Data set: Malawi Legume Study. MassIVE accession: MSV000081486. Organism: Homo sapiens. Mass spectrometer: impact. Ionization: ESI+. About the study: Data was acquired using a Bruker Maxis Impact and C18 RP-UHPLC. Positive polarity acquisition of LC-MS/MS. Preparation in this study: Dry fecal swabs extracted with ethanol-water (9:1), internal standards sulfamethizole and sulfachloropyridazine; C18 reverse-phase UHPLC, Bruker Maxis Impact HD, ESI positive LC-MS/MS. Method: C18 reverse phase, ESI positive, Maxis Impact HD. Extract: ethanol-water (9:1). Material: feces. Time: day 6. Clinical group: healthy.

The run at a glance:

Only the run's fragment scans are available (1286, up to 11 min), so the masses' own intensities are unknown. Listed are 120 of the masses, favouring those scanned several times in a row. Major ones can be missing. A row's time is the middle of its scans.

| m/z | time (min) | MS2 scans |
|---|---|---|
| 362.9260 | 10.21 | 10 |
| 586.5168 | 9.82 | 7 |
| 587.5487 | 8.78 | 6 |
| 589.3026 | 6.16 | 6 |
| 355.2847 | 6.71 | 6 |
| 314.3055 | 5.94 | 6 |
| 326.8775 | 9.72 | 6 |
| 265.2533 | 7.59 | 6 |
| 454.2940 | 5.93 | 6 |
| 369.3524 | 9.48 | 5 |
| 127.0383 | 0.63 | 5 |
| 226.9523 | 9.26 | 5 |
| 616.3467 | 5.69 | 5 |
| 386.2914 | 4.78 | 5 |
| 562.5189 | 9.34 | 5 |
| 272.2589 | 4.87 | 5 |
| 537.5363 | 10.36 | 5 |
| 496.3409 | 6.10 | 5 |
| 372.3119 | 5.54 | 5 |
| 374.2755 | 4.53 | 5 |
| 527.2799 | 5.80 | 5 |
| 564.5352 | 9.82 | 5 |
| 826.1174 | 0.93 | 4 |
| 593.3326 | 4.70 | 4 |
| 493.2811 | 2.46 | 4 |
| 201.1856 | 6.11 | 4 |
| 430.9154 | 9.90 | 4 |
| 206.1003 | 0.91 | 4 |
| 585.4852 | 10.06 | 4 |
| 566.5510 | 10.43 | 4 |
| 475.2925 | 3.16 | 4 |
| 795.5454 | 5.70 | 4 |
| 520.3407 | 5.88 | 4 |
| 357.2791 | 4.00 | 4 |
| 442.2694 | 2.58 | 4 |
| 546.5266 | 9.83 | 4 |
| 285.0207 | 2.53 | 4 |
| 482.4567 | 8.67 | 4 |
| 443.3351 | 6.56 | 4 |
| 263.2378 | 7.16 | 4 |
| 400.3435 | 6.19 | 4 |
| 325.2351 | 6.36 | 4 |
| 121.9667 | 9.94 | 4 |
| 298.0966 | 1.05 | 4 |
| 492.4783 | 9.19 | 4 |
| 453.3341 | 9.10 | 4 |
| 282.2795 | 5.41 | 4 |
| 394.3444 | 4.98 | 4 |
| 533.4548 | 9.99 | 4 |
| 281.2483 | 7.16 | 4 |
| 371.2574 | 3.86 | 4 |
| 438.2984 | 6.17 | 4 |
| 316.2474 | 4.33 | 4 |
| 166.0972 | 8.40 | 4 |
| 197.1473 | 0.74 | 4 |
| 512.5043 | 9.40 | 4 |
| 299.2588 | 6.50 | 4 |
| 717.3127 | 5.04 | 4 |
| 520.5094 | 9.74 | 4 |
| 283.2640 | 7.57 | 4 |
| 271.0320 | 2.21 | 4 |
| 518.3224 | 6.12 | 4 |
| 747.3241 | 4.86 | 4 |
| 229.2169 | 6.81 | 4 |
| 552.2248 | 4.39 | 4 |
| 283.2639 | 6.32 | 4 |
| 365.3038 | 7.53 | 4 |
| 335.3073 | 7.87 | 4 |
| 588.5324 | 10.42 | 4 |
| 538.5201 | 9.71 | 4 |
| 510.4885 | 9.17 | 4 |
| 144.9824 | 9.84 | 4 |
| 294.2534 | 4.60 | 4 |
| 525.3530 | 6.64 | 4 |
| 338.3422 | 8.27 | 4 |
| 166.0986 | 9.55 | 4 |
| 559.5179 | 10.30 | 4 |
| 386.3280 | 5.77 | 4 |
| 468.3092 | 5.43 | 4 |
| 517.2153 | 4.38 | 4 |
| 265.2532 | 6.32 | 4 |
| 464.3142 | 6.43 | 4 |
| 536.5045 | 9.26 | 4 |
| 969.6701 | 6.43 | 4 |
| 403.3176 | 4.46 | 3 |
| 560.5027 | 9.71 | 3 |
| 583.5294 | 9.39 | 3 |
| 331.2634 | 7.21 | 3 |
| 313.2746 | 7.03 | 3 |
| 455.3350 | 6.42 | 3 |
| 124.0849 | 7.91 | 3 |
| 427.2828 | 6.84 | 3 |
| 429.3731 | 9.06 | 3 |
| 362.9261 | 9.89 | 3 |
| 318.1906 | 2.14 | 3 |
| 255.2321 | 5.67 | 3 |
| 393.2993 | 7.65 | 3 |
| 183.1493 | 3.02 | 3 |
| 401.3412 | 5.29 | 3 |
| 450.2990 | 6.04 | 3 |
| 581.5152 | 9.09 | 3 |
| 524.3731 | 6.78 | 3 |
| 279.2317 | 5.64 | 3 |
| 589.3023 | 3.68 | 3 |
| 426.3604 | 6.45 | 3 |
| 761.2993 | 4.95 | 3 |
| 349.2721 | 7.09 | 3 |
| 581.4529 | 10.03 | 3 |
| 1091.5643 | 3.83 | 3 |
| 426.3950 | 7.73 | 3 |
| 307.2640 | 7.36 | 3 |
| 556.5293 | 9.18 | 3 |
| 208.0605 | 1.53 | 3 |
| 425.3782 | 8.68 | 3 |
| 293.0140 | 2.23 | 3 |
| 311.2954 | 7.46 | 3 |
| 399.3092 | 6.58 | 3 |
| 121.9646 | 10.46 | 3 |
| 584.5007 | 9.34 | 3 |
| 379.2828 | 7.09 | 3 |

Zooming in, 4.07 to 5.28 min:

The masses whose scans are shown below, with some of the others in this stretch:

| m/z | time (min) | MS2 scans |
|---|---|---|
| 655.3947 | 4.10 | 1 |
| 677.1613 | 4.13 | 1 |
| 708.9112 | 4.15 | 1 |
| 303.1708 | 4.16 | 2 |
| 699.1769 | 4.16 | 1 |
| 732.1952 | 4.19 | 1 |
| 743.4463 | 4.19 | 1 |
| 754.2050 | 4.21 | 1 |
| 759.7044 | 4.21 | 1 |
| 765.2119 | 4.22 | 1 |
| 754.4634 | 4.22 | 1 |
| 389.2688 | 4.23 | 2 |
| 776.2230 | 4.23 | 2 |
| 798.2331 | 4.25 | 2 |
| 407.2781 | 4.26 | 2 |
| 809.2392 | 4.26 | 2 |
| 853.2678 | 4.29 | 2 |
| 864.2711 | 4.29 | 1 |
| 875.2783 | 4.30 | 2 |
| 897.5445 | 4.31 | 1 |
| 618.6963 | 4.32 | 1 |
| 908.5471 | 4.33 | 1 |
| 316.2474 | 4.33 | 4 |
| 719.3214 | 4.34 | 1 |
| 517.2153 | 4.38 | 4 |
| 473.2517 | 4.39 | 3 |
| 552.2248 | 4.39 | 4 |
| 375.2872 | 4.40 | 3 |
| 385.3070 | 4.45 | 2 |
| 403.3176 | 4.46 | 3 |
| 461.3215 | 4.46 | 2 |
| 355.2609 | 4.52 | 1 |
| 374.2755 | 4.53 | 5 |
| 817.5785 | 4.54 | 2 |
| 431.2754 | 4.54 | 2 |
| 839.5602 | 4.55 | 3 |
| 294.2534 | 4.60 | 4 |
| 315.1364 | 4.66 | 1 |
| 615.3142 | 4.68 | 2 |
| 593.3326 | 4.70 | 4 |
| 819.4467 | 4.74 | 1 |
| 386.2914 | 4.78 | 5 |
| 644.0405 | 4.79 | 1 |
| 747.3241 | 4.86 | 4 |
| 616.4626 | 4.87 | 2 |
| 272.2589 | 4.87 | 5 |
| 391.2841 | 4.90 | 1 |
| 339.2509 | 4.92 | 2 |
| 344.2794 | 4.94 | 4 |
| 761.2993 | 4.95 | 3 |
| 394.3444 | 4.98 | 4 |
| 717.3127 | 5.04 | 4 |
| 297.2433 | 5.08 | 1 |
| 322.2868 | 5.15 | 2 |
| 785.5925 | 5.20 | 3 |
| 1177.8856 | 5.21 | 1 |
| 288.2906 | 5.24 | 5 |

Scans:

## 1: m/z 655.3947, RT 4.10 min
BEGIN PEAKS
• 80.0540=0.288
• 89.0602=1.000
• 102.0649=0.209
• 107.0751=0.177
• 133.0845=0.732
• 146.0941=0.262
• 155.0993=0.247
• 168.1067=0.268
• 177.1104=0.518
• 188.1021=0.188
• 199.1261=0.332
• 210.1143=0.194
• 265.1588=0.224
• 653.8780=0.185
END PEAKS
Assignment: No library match. Formula: undetermined. Small ions: 89.0602 C4H9O2+. Commonly read as 89.0602 (polyethylene glycol unit), though other structures fit.

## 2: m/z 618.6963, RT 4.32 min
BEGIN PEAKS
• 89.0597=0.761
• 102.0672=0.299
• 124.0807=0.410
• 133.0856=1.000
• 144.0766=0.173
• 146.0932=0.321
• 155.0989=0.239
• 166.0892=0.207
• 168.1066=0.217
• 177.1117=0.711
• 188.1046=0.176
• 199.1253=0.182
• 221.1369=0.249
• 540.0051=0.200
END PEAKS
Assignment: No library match. Formula: undetermined. Small ions: 144.0766 C5H10N3O2+, 89.0597 C4H9O2+. Commonly read as 89.0597 (polyethylene glycol unit), though other structures fit.

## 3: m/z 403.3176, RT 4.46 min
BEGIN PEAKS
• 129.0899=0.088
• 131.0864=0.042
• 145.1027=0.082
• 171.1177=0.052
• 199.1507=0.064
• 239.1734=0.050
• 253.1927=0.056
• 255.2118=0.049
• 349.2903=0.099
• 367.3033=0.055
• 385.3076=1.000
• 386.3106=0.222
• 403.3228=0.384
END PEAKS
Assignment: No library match. Ranked ion formulas (unconfirmed): C21H43N2O5+, score 0.78. Top candidate: [M+H]+ of C21H42N2O5. Assuming C21H43N2O5+: peaks explained: 385.3076 C21H41N2O4+, 255.2118 C19H27+, 171.1177 C13H15+, 131.0864 C10H11+. Losses from the precursor: H2O to 385.3076.

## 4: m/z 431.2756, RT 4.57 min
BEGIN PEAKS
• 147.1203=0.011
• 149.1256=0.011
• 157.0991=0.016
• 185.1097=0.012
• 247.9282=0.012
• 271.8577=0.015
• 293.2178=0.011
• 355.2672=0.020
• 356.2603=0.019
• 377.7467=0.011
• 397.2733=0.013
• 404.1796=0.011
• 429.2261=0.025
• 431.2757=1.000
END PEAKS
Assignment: Tentative composition C24H40NaO5+. This scan alone may not settle the call.

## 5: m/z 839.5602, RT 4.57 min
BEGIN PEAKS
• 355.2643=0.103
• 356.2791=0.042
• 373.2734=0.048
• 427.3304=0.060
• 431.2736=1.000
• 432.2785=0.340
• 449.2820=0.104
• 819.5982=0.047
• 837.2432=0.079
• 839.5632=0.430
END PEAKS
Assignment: The ion is C48H80NaO10+. This scan alone may not settle the call. Estimated probability 0.97.
Peak formulas, by exact mass: 839.5632 = precursor; 355.2643 = C24H35O2+

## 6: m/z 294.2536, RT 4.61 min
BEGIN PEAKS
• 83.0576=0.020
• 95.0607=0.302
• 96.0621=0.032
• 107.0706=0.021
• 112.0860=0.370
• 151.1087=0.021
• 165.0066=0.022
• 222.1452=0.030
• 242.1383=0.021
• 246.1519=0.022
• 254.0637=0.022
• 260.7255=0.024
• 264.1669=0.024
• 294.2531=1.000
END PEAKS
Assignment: The ion is C17H32N3O+. This scan alone may not settle the call.

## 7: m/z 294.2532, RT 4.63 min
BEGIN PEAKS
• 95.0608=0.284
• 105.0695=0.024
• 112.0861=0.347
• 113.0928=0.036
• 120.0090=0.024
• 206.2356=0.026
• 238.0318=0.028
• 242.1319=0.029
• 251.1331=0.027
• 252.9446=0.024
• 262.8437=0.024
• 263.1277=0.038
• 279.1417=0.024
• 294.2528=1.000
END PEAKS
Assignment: Tentatively histamine-C12:0, CCCCCCCCCCCC(=O)NCCc1ncc[nH]1 or a related isomer (C17H31N3O, [M+H]+). Estimated probability 0.56.
Peak formulas, by exact mass: 294.2528 = precursor; 112.0861 = C5H10N3+; 105.0695 = C8H9+; 95.0608 = C5H7N2+
Possible structures for C17H31N3O [M+H]+ (probability): histamine-C12:0, CCCCCCCCCCCC(=O)NCCc1ncc[nH]1, p=20%; none of these, p=80%

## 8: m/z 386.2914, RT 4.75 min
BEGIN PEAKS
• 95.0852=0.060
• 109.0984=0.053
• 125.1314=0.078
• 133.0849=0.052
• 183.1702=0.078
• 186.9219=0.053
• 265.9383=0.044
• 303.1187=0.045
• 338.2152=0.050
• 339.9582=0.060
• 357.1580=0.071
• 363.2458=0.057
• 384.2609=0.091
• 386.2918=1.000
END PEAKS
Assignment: Tentative composition C21H40NO5+. This scan alone may not settle the call.

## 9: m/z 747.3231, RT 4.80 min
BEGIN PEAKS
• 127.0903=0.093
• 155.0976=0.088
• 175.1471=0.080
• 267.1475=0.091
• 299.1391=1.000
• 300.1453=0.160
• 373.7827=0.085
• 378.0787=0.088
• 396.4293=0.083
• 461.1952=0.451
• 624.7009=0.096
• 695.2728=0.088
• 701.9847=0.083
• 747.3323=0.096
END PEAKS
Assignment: Tentative composition C39H47N4O11+. Estimated probability 0.56.
Peak formulas, by exact mass: 747.3323 = precursor; 695.2728 = C38H39N4O9+; 299.1391 = C17H19N2O3+
Possible structures for C39H46N4O11 [M+H]+ (probability): C=CC1=C(C)C(=Cc2[nH]c(Cc3[nH]c(C=C4NC(=O)C(C)=C4C=C)c(C)c3CCC(=O)OCC3OC(O)C(O)C(O)C3O)c(CCC(=O)O)c2C)NC1=O, p=39%; none of these, p=61%

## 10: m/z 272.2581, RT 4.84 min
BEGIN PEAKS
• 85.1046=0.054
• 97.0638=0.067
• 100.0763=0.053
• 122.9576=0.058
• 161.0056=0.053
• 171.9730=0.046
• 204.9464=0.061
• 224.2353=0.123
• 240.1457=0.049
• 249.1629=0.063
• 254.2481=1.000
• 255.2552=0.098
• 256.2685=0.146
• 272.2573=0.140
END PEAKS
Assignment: Ion C16H34NO2+, likely [M+H]+ of C16H33NO2; structure open. Estimated probability 0.82.
Peak formulas, by exact mass: 272.2573 = precursor; 254.2481 = C16H32NO+ (loss of H2O); 100.0763 = C5H10NO+

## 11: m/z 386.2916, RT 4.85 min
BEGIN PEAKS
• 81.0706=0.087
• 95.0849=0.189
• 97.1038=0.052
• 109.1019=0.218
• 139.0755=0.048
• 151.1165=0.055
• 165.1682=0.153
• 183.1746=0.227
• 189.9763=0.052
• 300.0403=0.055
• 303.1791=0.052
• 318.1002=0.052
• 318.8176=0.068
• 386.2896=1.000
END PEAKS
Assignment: Tentative composition C21H40NO5+.

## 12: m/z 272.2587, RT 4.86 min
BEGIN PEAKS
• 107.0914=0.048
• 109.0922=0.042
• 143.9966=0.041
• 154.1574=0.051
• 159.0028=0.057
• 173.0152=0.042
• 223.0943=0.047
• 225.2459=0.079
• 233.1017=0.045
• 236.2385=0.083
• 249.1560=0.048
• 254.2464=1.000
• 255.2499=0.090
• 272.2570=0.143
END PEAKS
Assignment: The ion is C16H34NO2+.

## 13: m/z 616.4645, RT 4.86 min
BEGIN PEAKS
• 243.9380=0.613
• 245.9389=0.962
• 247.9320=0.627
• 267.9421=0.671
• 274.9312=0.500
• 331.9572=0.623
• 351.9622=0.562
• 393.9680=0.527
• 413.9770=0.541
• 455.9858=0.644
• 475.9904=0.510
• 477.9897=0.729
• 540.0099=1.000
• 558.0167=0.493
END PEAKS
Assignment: The ion is C30H66NO11+. This scan alone may not settle the call. Much of the strong signal is not assigned to this ion.

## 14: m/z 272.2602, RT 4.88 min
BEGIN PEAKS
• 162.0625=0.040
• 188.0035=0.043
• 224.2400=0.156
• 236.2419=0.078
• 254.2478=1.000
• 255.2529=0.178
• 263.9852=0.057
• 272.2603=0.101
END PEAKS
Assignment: The ion is C16H34NO2+. This scan alone may not settle the call. Estimated probability 0.94.
Peak formulas, by exact mass: 272.2603 = precursor; 254.2478 = C16H32NO+ (loss of H2O)

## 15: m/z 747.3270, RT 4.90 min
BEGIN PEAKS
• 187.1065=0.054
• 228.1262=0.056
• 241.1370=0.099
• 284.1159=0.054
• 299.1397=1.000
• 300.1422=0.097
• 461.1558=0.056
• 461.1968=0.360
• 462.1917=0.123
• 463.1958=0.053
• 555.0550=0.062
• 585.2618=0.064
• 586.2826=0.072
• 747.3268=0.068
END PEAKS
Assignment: Tentative composition C39H47N4O11+. This scan alone may not settle the call. Estimated probability 0.73.
Peak formulas, by exact mass: 747.3268 = precursor; 586.2826 = C35H40NO7+; 585.2618 = C34H37N2O7+; 462.1917 = C27H28NO6+; 461.1558 = C22H25N2O9+; 299.1397 = C17H19N2O3+
Possible structures for C39H46N4O11 [M+H]+ (probability): C=CC1=C(C)C(=Cc2[nH]c(Cc3[nH]c(C=C4NC(=O)C(C)=C4C=C)c(C)c3CCC(=O)OCC3OC(O)C(O)C(O)C3O)c(CCC(=O)O)c2C)NC1=O, p=25%; C=CC1=C(C)C(=Cc2[nH]c(Cc3[nH]c(C=C4NC(=O)C(C)=C4C=C)c(C)c3CCC(=O)O)c(CCC(=O)OC3OC(CO)C(O)C(O)C3O)c2C)NC1=O, p=4%; none of these, p=71%

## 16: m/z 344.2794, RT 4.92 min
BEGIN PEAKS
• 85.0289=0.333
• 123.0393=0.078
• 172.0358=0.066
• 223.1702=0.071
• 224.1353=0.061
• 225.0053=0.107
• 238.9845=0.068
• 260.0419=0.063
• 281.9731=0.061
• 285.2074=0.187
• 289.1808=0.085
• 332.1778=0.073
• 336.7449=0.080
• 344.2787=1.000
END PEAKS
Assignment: The ion is C19H38NO4+.

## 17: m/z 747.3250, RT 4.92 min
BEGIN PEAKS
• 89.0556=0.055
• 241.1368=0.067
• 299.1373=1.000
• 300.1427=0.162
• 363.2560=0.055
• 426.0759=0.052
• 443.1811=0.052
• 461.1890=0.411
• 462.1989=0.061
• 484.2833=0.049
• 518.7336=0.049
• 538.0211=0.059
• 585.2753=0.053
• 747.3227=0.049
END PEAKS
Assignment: Ion C39H47N4O11+, likely [M+H]+ of C39H46N4O11; structure open. Estimated probability 0.74.
Peak formulas, by exact mass: 747.3227 = precursor; 462.1989 = C20H32NO11+; 443.1811 = C23H27N2O7+; 363.2560 = C23H31N4+; 299.1373 = C14H21NO6+•
Possible structures for C39H46N4O11 [M+H]+ (probability): C=CC1=C(C)C(=Cc2[nH]c(Cc3[nH]c(C=C4NC(=O)C(C)=C4C=C)c(C)c3CCC(=O)OCC3OC(O)C(O)C(O)C3O)c(CCC(=O)O)c2C)NC1=O, p=39%; C=CC1=C(C)C(=Cc2[nH]c(Cc3[nH]c(C=C4NC(=O)C(C)=C4C=C)c(C)c3CCC(=O)O)c(CCC(=O)OC3OC(CO)C(O)C(O)C3O)c2C)NC1=O, p=12%; none of these, p=49%

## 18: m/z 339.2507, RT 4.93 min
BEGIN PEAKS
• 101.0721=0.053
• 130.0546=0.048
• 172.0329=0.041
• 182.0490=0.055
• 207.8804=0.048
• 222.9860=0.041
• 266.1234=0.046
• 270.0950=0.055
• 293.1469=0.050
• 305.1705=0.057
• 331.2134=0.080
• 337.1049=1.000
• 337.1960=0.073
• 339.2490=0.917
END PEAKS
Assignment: Tentative composition C18H36NaO4+. This scan alone may not settle the call.

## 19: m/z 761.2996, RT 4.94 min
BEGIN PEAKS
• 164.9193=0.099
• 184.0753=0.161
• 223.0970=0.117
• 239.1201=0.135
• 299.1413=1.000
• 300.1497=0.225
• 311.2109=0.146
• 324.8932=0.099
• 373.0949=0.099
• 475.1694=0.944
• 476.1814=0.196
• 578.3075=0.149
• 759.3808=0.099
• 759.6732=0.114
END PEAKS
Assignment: Ion C39H45N4O12+, likely [M+H]+ of C39H44N4O12; structure open. This scan alone may not settle the call. Estimated probability 0.71.
Peak formulas, by exact mass: 476.1814 = C26H26N3O6+; 373.0949 = C20H13N4O4+; 311.2109 = C20H27N2O+; 300.1497 = C20H18N3+; 299.1413 = C20H17N3+•; 184.0753 = C12H10NO+
Possible structures for C39H44N4O12 [M+H]+ (probability): Bilirubin glucuronide, C=CC1=C(C)C(=Cc2[nH]c(Cc3[nH]c(C=C4NC(=O)C(C)=C4C=C)c(C)c3CCC(=O)O)c(CCC(=O)OC3OC(C(=O)O)C(O)C(O)C3O)c2C)NC1=O, p=19%; mono(glucosyluronic acid)bilirubin, C=CC1=C(C)C(=Cc2[nH]c(Cc3[nH]c(C=C4NC(=O)C(C)=C4C=C)c(C)c3CCC(=O)OC3OC(C(=O)O)C(O)C(O)C3O)c(CCC(=O)O)c2C)NC1=O, p=11%; C=CC1=C(C)C(=Cc2[nH]c(Cc3[nH]c(C=C4NC(=O)C(C)=C4C=C)c(C)c3CCC(=O)O)c(CCC(=O)OC3C(O)OC(C(=O)O)C(O)C3O)c2C)NC1=O, p=5%; C=CC1=C(C)C(=Cc2[nH]c(Cc3[nH]c(C=C4NC(=O)C(C)=C4C=C)c(C)c3CCC(=O)OC3C(O)C(O)OC(C(=O)O)C3O)c(CCC(=O)O)c2C)NC1=O, p=3%; none of these, p=62%

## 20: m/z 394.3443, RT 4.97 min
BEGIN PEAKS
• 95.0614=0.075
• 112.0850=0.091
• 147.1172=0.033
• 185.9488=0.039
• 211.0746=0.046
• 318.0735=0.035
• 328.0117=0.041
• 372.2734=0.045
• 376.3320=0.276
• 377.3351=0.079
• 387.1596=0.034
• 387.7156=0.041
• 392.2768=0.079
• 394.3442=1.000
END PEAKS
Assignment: The ion is C23H44N3O2+. This scan alone may not settle the call.

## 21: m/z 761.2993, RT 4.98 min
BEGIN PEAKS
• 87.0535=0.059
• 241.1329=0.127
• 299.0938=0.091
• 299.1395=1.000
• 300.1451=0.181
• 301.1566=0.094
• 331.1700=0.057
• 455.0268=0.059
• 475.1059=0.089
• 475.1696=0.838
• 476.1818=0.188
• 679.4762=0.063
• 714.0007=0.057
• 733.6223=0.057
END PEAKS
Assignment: Tentative composition C39H45N4O12+. This scan alone may not settle the call. Estimated probability 0.76.
Peak formulas, by exact mass: 476.1818 = C26H26N3O6+; 455.0268 = C21H11O12+; 301.1566 = C17H21N2O3+; 299.1395 = C17H19N2O3+; 299.0938 = C18H11N4O+; 241.1329 = C15H17N2O+
Possible structures for C39H44N4O12 [M+H]+ (probability): Bilirubin glucuronide, C=CC1=C(C)C(=Cc2[nH]c(Cc3[nH]c(C=C4NC(=O)C(C)=C4C=C)c(C)c3CCC(=O)O)c(CCC(=O)OC3OC(C(=O)O)C(O)C(O)C3O)c2C)NC1=O, p=17%; mono(glucosyluronic acid)bilirubin, C=CC1=C(C)C(=Cc2[nH]c(Cc3[nH]c(C=C4NC(=O)C(C)=C4C=C)c(C)c3CCC(=O)OC3OC(C(=O)O)C(O)C(O)C3O)c(CCC(=O)O)c2C)NC1=O, p=10%; C=CC1=C(C)C(=Cc2[nH]c(Cc3[nH]c(C=C4NC(=O)C(C)=C4C=C)c(C)c3CCC(=O)O)c(CCC(=O)OC3C(O)OC(C(=O)O)C(O)C3O)c2C)NC1=O, p=5%; none of these, p=68%

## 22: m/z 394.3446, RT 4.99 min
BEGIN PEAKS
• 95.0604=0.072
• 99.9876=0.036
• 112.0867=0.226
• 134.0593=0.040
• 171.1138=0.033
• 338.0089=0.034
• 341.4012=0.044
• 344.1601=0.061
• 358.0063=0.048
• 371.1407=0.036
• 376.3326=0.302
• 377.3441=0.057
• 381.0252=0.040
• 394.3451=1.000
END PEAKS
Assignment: Ion C23H44N3O2+, likely [M+H]+ of C23H43N3O2; structure open. This scan alone may not settle the call. Estimated probability 0.74.
Peak formulas, by exact mass: 394.3451 = precursor; 376.3326 = C23H42N3O+ (loss of H2O); 171.1138 = C8H15N2O2+; 134.0593 = C8H8NO+; 112.0867 = C5H10N3+; 95.0604 = C5H7N2+

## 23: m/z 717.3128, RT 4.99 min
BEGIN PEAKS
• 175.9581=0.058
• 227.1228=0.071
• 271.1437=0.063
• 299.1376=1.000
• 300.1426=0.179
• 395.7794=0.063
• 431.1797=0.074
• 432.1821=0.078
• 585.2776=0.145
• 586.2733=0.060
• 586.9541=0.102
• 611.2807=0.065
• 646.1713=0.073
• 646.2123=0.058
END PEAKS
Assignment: Tentative composition C38H45N4O10+. Estimated probability 0.58.
Peak formulas, by exact mass: 586.2733 = C37H36N3O4+; 432.1821 = C26H26NO5+; 299.1376 = C14H21NO6+•; 271.1437 = C16H19N2O2+; 227.1228 = C7H19N2O6+
Possible structures for C38H44N4O10 [M+H]+ (probability): C=CC1=C(C)C(=Cc2[nH]c(Cc3[nH]c(C=C4NC(=O)C(C)=C4C=C)c(C)c3CCC(=O)O)c(CCC(=O)OC3OCC(O)C(O)C3O)c2C)NC1=O, p=39%; none of these, p=61%

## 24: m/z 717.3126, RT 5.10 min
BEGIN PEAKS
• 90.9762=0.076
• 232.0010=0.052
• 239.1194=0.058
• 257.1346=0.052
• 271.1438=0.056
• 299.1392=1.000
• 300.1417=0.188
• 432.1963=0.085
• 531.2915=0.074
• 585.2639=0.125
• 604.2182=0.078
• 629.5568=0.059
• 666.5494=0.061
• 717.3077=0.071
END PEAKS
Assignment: Tentative composition C38H45N4O10+. This scan alone may not settle the call. Estimated probability 0.69.
Peak formulas, by exact mass: 717.3077 = precursor; 604.2182 = C33H34NO10+; 585.2639 = C37H35N3O4+•; 299.1392 = C17H19N2O3+; 271.1438 = C16H19N2O2+; 257.1346 = C8H21N2O7+; 239.1194 = C15H15N2O+
Possible structures for C38H44N4O10 [M+H]+ (probability): C=CC1=C(C)C(=Cc2[nH]c(Cc3[nH]c(C=C4NC(=O)C(C)=C4C=C)c(C)c3CCC(=O)O)c(CCC(=O)OC3OCC(O)C(O)C3O)c2C)NC1=O, p=25%; none of these, p=75%

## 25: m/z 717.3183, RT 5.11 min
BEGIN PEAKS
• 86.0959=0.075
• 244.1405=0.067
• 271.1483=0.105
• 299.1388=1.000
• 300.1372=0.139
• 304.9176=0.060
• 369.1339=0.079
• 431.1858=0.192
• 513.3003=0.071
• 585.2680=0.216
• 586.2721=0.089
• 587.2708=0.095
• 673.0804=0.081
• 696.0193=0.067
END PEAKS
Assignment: Tentative composition C38H45N4O10+. This scan alone may not settle the call. Estimated probability 0.62.
Peak formulas, by exact mass: 587.2708 = C29H39N4O9+; 585.2680 = C32H41O10+; 299.1388 = C17H19N2O3+; 271.1483 = C21H19+; 86.0959 = C5H12N+
Possible structures for C38H44N4O10 [M+H]+ (probability): C=CC1=C(C)C(=Cc2[nH]c(Cc3[nH]c(C=C4NC(=O)C(C)=C4C=C)c(C)c3CCC(=O)O)c(CCC(=O)OC3OCC(O)C(O)C3O)c2C)NC1=O, p=21%; none of these, p=79%

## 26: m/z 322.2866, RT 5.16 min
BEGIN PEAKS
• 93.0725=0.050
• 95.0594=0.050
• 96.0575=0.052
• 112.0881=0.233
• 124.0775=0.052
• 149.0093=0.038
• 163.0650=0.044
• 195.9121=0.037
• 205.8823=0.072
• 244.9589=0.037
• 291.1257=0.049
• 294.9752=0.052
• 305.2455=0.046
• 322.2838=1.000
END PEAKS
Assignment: The ion is C19H36N3O+. This scan alone may not settle the call.

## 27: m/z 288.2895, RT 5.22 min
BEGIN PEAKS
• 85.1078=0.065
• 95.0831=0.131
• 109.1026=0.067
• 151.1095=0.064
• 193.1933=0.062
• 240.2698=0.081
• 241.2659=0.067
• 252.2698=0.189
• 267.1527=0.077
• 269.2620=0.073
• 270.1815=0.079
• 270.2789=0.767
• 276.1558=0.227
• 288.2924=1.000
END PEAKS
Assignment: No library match. Ranked ion formulas (unconfirmed): C17H38NO2+, score 0.88. Top candidate: [M+H]+ of C17H37NO2. Assuming C17H38NO2+: assigned product ions: 270.2789 C17H36NO+, 252.2698 C17H34N+, 240.2698 C16H34N+. Losses from the precursor: H2O to 270.2789.

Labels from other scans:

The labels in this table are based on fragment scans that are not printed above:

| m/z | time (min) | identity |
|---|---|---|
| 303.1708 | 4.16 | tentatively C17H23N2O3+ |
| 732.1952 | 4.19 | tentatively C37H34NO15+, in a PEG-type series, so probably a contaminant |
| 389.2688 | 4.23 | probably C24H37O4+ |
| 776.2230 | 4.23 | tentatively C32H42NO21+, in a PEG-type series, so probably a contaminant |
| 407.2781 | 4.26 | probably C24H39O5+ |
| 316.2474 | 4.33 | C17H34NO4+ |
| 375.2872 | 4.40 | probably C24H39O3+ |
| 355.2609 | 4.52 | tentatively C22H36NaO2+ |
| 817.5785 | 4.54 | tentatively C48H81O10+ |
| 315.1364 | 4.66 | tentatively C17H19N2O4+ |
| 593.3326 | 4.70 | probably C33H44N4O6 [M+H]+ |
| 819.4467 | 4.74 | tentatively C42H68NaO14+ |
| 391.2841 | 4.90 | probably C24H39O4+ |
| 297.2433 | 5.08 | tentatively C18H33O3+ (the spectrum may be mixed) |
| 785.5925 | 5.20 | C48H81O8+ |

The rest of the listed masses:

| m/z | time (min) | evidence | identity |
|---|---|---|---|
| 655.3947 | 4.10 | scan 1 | no label |
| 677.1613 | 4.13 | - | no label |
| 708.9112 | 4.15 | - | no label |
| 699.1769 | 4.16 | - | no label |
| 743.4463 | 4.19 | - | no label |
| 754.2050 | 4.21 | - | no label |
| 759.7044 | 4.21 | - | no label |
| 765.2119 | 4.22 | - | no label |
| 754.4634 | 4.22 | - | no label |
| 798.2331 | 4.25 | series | likely an ethoxylated polymer, in a series with steps of C2H4O |
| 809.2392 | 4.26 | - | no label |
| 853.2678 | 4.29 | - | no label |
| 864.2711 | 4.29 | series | likely an ethoxylated polymer, in a series with steps of C2H4O |
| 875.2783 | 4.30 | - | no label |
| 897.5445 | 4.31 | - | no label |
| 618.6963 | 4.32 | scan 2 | no label |
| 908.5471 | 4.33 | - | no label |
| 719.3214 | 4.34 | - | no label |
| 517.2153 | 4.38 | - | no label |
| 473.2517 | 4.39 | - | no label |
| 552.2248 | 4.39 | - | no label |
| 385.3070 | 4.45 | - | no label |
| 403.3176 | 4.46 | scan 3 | no label |
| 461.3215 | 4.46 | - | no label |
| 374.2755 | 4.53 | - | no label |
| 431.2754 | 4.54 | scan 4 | tentatively C24H40NaO5+ |
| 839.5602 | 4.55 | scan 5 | probably C48H80NaO10+ |
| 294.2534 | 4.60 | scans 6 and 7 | tentatively histamine-C12:0 or an isomer, C17H31N3O [M+H]+ |
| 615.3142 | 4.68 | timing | probably [M+Na]+ of the molecule that gives 593.3326 (C33H44N4O6) |
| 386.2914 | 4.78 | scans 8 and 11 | tentatively C21H40NO5+ |
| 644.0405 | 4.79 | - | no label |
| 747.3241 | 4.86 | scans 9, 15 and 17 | probably C39H46N4O11 [M+H]+ |
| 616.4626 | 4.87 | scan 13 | probably C30H66NO11+ (the spectrum may be mixed) |
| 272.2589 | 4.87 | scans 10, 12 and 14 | probably C16H33NO2 [M+H]+ |
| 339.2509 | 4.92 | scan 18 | tentatively C18H36NaO4+ |
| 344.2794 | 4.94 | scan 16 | probably C19H38NO4+ |
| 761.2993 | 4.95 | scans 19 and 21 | probably C39H44N4O12 [M+H]+ |
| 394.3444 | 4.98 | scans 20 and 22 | probably C23H43N3O2 [M+H]+ |
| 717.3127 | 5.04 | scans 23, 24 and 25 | tentatively C38H45N4O10+ |
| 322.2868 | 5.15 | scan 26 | probably C19H36N3O+ |
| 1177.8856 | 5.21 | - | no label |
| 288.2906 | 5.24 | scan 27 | no label |

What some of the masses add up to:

- At 4.70 min, 2 masses probably come from one molecule, C33H44N4O6: 593.3326 [M+H]+ and 615.3142 [M+Na]+.